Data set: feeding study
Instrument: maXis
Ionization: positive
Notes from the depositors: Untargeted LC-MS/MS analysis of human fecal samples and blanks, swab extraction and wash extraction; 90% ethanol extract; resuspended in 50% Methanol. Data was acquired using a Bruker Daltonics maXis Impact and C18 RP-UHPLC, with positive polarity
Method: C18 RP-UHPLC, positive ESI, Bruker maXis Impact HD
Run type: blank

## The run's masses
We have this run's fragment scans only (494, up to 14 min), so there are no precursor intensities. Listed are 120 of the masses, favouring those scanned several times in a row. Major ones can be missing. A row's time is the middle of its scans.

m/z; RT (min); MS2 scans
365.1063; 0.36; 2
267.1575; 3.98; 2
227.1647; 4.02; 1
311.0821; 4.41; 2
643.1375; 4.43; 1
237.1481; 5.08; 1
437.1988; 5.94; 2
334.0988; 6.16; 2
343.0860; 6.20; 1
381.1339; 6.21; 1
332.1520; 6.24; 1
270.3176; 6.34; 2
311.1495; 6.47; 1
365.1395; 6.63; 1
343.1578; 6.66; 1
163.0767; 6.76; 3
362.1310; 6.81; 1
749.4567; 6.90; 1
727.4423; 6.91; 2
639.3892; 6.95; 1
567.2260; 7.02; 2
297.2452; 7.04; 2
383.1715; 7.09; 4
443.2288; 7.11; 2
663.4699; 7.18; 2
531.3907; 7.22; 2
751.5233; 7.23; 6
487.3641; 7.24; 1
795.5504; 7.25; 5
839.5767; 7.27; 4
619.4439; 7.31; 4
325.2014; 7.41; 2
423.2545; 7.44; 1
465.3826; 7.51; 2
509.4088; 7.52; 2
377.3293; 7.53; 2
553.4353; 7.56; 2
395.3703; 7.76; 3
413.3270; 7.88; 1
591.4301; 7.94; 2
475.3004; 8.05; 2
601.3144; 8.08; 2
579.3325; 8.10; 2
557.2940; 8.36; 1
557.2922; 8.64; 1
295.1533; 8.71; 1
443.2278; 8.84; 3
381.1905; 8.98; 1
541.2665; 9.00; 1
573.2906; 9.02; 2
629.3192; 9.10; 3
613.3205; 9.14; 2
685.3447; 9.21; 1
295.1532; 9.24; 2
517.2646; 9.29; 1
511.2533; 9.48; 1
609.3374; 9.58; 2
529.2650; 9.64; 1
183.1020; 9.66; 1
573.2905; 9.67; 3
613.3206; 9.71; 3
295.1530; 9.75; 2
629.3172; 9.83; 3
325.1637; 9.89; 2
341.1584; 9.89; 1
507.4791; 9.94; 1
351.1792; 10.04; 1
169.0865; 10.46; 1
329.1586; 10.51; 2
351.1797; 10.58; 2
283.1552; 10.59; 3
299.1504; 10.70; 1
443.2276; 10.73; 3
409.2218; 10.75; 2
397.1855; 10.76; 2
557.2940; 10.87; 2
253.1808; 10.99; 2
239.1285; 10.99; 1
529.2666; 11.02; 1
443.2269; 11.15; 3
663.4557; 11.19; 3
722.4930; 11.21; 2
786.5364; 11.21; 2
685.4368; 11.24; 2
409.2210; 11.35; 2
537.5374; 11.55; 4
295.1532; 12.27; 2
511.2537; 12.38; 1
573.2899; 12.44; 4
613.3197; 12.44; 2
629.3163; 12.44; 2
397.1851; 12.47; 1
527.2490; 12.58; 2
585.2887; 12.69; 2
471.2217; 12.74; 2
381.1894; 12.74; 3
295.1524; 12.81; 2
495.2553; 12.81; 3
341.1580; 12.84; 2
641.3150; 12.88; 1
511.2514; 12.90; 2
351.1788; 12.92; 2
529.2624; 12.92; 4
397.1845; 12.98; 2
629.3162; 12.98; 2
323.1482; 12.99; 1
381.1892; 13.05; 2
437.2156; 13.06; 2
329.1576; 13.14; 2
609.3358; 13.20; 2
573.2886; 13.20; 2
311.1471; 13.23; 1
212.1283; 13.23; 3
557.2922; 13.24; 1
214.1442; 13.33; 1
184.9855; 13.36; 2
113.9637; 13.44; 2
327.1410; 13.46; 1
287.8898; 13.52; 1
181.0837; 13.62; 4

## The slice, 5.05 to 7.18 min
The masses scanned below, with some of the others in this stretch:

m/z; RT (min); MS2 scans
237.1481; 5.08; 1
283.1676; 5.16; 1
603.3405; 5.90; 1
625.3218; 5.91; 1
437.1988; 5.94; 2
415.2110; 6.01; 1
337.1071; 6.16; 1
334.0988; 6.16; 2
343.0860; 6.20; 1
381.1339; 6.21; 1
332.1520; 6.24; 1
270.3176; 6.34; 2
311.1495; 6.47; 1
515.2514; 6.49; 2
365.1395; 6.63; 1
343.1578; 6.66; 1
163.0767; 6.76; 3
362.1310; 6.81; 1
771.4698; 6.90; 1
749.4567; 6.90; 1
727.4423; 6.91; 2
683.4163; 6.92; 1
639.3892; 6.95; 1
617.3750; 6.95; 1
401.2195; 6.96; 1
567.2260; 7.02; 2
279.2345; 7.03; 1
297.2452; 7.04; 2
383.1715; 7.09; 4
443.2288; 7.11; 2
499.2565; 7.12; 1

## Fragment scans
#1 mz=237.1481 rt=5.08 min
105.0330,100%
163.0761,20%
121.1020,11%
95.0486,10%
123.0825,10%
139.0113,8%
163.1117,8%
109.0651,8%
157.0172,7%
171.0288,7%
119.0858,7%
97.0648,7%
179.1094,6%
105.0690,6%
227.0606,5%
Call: Ion C14H21O3+, likely [M+H]+ of C14H20O3; structure open.
Fragment ions:
  95.0486 C6H7O+
  97.0648 C6H9O+
  105.0330 C7H5O+
  105.0690 C8H9+
  109.0651 C7H9O+
  119.0858 C9H11+
  163.0761 C10H11O2+
  163.1117 C11H15O+

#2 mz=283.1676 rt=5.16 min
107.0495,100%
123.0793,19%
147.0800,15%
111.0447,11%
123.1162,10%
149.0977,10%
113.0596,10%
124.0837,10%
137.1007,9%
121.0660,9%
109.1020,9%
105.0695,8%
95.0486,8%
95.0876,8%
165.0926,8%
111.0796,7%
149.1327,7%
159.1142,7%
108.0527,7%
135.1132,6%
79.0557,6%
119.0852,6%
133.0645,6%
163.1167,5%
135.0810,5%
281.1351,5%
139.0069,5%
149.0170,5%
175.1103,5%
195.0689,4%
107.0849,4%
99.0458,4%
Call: Ion formula probably C19H23O2+. A better scan would help confirm this.
Fragment ions:
  79.0557 C6H7+
  95.0486 C6H7O+
  105.0695 C8H9+
  107.0495 C7H7O+
  107.0849 C8H11+
  109.1020 C8H13+
  111.0447 C6H7O2+
  111.0796 C7H11O+
  113.0596 C6H9O2+
  119.0852 C9H11+
  123.1162 C9H15+
  133.0645 C9H9O+
  135.0810 C9H11O+
  147.0800 C10H11O+
  149.0977 C10H13O+
  149.1327 C11H17+
  165.0926 C10H13O2+
  175.1103 C12H15O+

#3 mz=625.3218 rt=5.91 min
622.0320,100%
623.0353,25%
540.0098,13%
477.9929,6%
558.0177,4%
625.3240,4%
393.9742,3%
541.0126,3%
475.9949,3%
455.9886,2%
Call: Ion formula probably C30H50NaO12+. Another ion of the same compound would help confirm this. Some main peaks are unassigned, so the spectrum may be mixed.

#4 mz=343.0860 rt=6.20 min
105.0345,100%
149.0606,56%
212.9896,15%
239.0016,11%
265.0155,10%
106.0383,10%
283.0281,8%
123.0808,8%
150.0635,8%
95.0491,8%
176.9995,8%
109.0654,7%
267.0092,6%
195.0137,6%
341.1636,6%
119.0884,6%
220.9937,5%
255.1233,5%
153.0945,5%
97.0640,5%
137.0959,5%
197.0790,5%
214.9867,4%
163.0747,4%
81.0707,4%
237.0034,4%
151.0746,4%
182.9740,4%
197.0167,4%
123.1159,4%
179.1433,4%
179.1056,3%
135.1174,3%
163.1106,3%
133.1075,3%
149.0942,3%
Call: Candidate ion formulas, none certain: C16H15N4O3S+, score 0.35. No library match.

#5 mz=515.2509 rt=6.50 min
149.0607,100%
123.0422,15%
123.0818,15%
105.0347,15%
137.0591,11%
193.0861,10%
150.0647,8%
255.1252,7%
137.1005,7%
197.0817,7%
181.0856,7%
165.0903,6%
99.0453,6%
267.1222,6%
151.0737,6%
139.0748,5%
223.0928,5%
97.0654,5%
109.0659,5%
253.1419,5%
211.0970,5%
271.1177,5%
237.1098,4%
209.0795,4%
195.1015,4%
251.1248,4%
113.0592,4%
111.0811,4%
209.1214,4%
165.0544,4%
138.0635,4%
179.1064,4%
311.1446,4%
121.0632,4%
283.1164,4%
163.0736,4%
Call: Ion formula probably C21H35N6O9+. The call may need more than this one scan.
Fragment ions:
  97.0654 C6H9O+
  99.0453 C5H7O2+
  105.0347 C7H5O+
  109.0659 C7H9O+
  111.0811 C7H11O+
  113.0592 C6H9O2+
  139.0748 C8H11O2+
  149.0607 C9H9O2+
  165.0544 C9H9O3+
  165.0903 C10H13O2+

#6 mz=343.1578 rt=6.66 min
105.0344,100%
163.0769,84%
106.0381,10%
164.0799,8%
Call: Tentatively Di(propylene glycol) dibenzoate, CC(COCC(C)OC(=O)c1ccccc1)OC(=O)c1ccccc1 (C20H22O5, [M+H]+). Likely class: Benzene and substituted derivatives.
Chance of each structure for C20H22O5 [M+H]+:
  Di(propylene glycol) dibenzoate, CC(COCC(C)OC(=O)c1ccccc1)OC(=O)c1ccccc1, p=0.61
  2-(2-benzoyloxypropoxy)propyl benzoate, CC(COC(=O)c1ccccc1)OCC(C)OC(=O)c1ccccc1, p=0.11
  3-(3-benzoyloxypropoxy)propyl benzoate, O=C(OCCCOCCCOC(=O)c1ccccc1)c1ccccc1, p=0.10
  2-(1-benzoyloxypropan-2-yloxy)propyl benzoate, CC(COC(=O)c1ccccc1)OC(C)COC(=O)c1ccccc1, p=0.09
  not listed, p=0.09
Fragment ions:
  105.0344 C7H5O+
  163.0769 C10H11O2+

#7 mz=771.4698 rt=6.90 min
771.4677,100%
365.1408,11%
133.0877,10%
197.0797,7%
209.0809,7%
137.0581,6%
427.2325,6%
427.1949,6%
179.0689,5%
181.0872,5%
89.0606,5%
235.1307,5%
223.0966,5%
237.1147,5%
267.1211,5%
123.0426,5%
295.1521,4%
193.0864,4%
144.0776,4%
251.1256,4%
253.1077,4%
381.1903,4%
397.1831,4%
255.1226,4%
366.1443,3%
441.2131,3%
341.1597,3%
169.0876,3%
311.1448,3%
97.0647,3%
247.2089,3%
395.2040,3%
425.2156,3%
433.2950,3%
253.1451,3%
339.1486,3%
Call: Fragments with one fitting formula: 89.0606 C4H9O2+. Often a marker: 89.0606 (polyethylene glycol unit); isomers are possible. No confident formula. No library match.

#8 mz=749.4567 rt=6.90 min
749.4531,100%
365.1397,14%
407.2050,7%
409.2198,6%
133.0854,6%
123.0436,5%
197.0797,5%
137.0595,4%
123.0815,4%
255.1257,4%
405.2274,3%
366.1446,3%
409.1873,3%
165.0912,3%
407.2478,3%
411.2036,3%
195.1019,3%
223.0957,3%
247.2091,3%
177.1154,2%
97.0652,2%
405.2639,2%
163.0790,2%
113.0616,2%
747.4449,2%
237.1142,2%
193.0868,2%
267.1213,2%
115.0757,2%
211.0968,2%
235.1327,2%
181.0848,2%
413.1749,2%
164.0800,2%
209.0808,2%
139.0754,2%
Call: No confident formula. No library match.

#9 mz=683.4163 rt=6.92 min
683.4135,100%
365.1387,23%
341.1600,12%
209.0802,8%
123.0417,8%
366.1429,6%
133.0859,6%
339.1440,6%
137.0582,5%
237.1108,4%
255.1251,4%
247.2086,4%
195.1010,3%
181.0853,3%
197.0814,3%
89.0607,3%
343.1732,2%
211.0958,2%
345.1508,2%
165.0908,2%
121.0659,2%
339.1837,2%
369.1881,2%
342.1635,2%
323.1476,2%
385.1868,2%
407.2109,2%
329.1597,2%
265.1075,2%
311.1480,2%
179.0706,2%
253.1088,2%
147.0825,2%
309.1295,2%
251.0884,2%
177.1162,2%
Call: Fragments with one fitting formula: 89.0607 C4H9O2+. No confident formula. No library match.

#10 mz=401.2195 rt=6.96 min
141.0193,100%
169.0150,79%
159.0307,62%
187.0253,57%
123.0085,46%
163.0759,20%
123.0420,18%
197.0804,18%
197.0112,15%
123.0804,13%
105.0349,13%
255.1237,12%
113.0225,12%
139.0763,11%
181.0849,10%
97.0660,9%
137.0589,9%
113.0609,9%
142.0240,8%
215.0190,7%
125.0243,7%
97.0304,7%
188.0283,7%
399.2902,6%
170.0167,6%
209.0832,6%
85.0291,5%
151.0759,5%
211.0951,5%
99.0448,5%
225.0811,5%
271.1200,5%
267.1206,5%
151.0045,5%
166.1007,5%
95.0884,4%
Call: Ion C20H33O8+, likely [M+H]+ of C20H32O8; structure open. Likely class: Carboxylic acids and derivatives.
Fragment ions:
  85.0291 C4H5O2+
  97.0660 C6H9O+
  99.0448 C5H7O2+
  105.0349 C7H5O+
  113.0225 C5H5O3+
  113.0609 C6H9O2+
  125.0243 C6H5O3+
  139.0763 C8H11O2+
  141.0193 C6H5O4+
  151.0759 C9H11O2+
  163.0759 C10H11O2+
  187.0253 C7H7O6+
  211.0951 C11H15O4+
  215.0190 C8H7O7+
  271.1200 C13H19O6+

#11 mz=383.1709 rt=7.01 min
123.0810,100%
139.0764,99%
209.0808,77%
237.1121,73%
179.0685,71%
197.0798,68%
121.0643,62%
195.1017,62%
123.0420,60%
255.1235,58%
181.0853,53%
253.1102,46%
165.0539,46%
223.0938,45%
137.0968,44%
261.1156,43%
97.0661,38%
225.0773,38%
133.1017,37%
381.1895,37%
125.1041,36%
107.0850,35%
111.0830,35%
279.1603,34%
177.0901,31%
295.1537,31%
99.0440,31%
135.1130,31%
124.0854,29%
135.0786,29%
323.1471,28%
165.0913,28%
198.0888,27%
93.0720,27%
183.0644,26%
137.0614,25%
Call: Neutral losses: C2H4O2 to 323.1471. Fragments with one fitting formula: 133.1017 C10H13+, 97.0661 C6H9O+. Candidate ion formulas, none certain: C20H23N4O4+, score 0.34. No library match.

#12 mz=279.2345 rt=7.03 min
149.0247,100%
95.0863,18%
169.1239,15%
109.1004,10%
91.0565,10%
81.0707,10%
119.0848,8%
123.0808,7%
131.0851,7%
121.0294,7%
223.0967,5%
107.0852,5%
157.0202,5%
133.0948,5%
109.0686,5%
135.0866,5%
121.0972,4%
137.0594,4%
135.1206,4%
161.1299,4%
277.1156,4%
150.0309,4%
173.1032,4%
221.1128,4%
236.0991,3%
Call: Ion formula probably C18H31O2+. A better scan would help confirm this. Some main peaks are unassigned, so the spectrum may be mixed.

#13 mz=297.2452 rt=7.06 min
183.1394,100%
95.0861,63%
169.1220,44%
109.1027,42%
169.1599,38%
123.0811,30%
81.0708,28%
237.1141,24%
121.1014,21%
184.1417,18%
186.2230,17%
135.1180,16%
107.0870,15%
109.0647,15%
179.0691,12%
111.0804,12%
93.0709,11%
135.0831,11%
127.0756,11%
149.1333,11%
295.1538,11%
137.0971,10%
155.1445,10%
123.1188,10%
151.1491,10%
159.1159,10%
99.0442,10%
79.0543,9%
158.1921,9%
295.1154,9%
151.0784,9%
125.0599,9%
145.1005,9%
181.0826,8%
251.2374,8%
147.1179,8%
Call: Ion formula probably C18H33O3+.
Fragment ions:
  79.0543 C6H7+
  81.0708 C6H9+
  93.0709 C7H9+
  95.0861 C7H11+
  99.0442 C5H7O2+
  107.0870 C8H11+
  109.0647 C7H9O+
  109.1027 C8H13+
  111.0804 C7H11O+
  125.0599 C7H9O2+
  127.0756 C7H11O2+
  135.1180 C10H15+
  145.1005 C11H13+
  147.1179 C11H15+
  149.1333 C11H17+
  151.1491 C11H19+
  155.1445 C10H19O+
  159.1159 C12H15+
  169.1220 C10H17O2+
  169.1599 C11H21O+
  183.1394 C11H19O2+
  251.2374 C17H31O+

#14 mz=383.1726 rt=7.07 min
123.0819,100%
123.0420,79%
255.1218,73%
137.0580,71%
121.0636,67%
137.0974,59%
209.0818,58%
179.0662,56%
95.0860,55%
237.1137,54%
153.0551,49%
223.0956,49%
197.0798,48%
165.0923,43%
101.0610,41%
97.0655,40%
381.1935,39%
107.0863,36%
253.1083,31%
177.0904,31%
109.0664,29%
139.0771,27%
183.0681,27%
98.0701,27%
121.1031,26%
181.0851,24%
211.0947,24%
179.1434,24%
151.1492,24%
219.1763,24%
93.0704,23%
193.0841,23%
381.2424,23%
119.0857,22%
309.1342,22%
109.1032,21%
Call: Ion formula probably C19H27O8+. The call may need more than this one scan.
Fragment ions:
  93.0704 C7H9+
  95.0860 C7H11+
  97.0655 C6H9O+
  101.0610 C5H9O2+
  107.0863 C8H11+
  109.0664 C7H9O+
  119.0857 C9H11+
  151.1492 C11H19+
  153.0551 C8H9O3+
  165.0923 C10H13O2+
  179.1434 C12H19O+
  211.0947 C11H15O4+
  219.1763 C15H23O+
  223.0956 C12H15O4+
  253.1083 C13H17O5+
  309.1342 C16H21O6+

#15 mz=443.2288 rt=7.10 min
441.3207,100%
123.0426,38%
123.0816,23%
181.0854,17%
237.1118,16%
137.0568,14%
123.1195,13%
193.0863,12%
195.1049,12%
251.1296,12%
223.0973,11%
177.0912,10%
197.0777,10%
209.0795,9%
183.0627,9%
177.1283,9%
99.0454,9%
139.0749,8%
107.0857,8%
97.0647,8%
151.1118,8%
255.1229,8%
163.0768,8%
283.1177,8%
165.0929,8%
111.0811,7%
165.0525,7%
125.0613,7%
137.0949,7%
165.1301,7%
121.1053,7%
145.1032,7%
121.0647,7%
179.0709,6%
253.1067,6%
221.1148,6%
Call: Fragments with one fitting formula: 125.0613 C7H9O2+, 99.0454 C5H7O2+. No confident formula. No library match.

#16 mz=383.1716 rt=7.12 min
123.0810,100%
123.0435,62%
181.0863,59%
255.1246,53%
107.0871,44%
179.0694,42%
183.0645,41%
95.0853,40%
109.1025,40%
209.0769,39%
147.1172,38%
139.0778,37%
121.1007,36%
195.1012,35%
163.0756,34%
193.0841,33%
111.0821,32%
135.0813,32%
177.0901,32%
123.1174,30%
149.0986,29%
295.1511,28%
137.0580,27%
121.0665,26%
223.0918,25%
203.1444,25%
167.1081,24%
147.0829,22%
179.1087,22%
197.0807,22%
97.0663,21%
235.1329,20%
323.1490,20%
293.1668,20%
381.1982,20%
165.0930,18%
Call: Ion formula probably C19H27O8+. A better scan would help confirm this.
Fragment ions:
  95.0853 C7H11+
  97.0663 C6H9O+
  107.0871 C8H11+
  109.1025 C8H13+
  111.0821 C7H11O+
  123.1174 C9H15+
  135.0813 C9H11O+
  147.1172 C11H15+
  163.0756 C10H11O2+
  167.1081 C10H15O2+
  203.1444 C14H19O+
  323.1490 C17H23O6+

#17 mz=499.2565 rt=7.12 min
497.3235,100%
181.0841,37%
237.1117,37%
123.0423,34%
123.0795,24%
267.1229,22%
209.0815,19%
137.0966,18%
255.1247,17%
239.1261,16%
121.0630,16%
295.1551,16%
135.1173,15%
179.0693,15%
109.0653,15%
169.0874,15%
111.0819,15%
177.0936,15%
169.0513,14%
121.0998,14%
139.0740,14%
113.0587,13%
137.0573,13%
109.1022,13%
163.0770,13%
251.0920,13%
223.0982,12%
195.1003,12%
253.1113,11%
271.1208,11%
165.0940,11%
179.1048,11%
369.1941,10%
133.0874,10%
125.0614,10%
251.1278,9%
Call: Fragments with one fitting formula: 135.1173 C10H15+, 125.0614 C7H9O2+, 111.0819 C7H11O+, 109.1022 C8H13+. No confident formula. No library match.

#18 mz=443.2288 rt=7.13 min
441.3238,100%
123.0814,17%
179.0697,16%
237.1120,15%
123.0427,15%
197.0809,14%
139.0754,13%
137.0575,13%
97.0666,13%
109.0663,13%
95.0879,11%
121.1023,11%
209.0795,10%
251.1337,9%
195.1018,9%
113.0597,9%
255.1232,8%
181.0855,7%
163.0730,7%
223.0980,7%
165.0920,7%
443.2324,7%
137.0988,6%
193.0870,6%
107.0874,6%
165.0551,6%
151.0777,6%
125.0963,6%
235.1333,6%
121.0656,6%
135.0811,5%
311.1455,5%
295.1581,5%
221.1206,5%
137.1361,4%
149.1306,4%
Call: Ion formula probably C22H35O9+. The call may need more than this one scan.

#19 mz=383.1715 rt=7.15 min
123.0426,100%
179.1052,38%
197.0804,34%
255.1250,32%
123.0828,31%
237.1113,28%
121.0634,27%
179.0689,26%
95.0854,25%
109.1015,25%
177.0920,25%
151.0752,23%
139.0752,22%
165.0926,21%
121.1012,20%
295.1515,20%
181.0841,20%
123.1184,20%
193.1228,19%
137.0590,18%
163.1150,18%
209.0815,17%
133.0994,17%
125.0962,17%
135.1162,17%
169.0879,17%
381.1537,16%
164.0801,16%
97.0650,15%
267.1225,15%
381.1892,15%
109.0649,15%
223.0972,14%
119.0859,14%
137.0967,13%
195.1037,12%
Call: Ion formula probably C19H27O8+. A better scan would help confirm this.
Fragment ions:
  95.0854 C7H11+
  97.0650 C6H9O+
  109.0649 C7H9O+
  109.1015 C8H13+
  119.0859 C9H11+
  123.1184 C9H15+
  125.0962 C8H13O+
  135.1162 C10H15+
  139.0752 C8H11O2+
  151.0752 C9H11O2+
  165.0926 C10H13O2+
  193.1228 C12H17O2+
  223.0972 C12H15O4+

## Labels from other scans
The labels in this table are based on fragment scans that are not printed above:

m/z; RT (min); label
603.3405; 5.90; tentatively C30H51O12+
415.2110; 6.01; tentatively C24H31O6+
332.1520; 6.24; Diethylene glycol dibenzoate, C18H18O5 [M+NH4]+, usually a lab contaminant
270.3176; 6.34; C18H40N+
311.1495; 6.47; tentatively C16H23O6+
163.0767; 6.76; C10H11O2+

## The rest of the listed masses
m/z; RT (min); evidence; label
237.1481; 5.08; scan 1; probably C14H20O3 [M+H]+
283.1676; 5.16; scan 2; tentatively C19H23O2+
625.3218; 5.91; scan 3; tentatively C30H50NaO12+ (the spectrum may be mixed)
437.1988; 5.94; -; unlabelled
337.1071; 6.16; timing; probably [M+Na]+ of the molecule that gives 332.1520 (Diethylene glycol dibenzoate), usually a lab contaminant
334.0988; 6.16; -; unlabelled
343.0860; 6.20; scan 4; unlabelled
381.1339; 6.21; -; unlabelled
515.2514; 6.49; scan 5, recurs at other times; tentatively C21H35N6O9+ (perhaps background, or a peak's tail)
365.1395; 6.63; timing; probably [M+Na]+ of the molecule that gives 343.1578 (tentatively Di(propylene glycol) dibenzoate), usually a lab contaminant
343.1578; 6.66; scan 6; tentatively Di(propylene glycol) dibenzoate, C20H22O5 [M+H]+, usually a lab contaminant
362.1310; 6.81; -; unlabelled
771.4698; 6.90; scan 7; unlabelled
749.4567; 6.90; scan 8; unlabelled
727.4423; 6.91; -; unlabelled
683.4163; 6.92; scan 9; unlabelled
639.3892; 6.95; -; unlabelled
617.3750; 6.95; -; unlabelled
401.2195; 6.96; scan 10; probably C20H32O8 [M+H]+
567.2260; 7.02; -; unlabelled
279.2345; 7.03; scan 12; tentatively C18H31O2+ (the spectrum may be mixed)
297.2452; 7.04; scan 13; tentatively C18H33O3+
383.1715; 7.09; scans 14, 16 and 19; tentatively C19H27O8+
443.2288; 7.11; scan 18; tentatively C22H35O9+
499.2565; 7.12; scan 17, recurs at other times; unlabelled (perhaps background, or a peak's tail)

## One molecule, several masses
- At 6.24 min, 2 masses probably come from one molecule, Diethylene glycol dibenzoate (C18H18O5), usually a lab contaminant: 332.1520 [M+NH4]+ and 337.1071 [M+Na]+.
- At 6.66 min, 2 masses probably come from one molecule, tentatively Di(propylene glycol) dibenzoate (C20H22O5), usually a lab contaminant: 343.1578 [M+H]+ and 365.1395 [M+Na]+.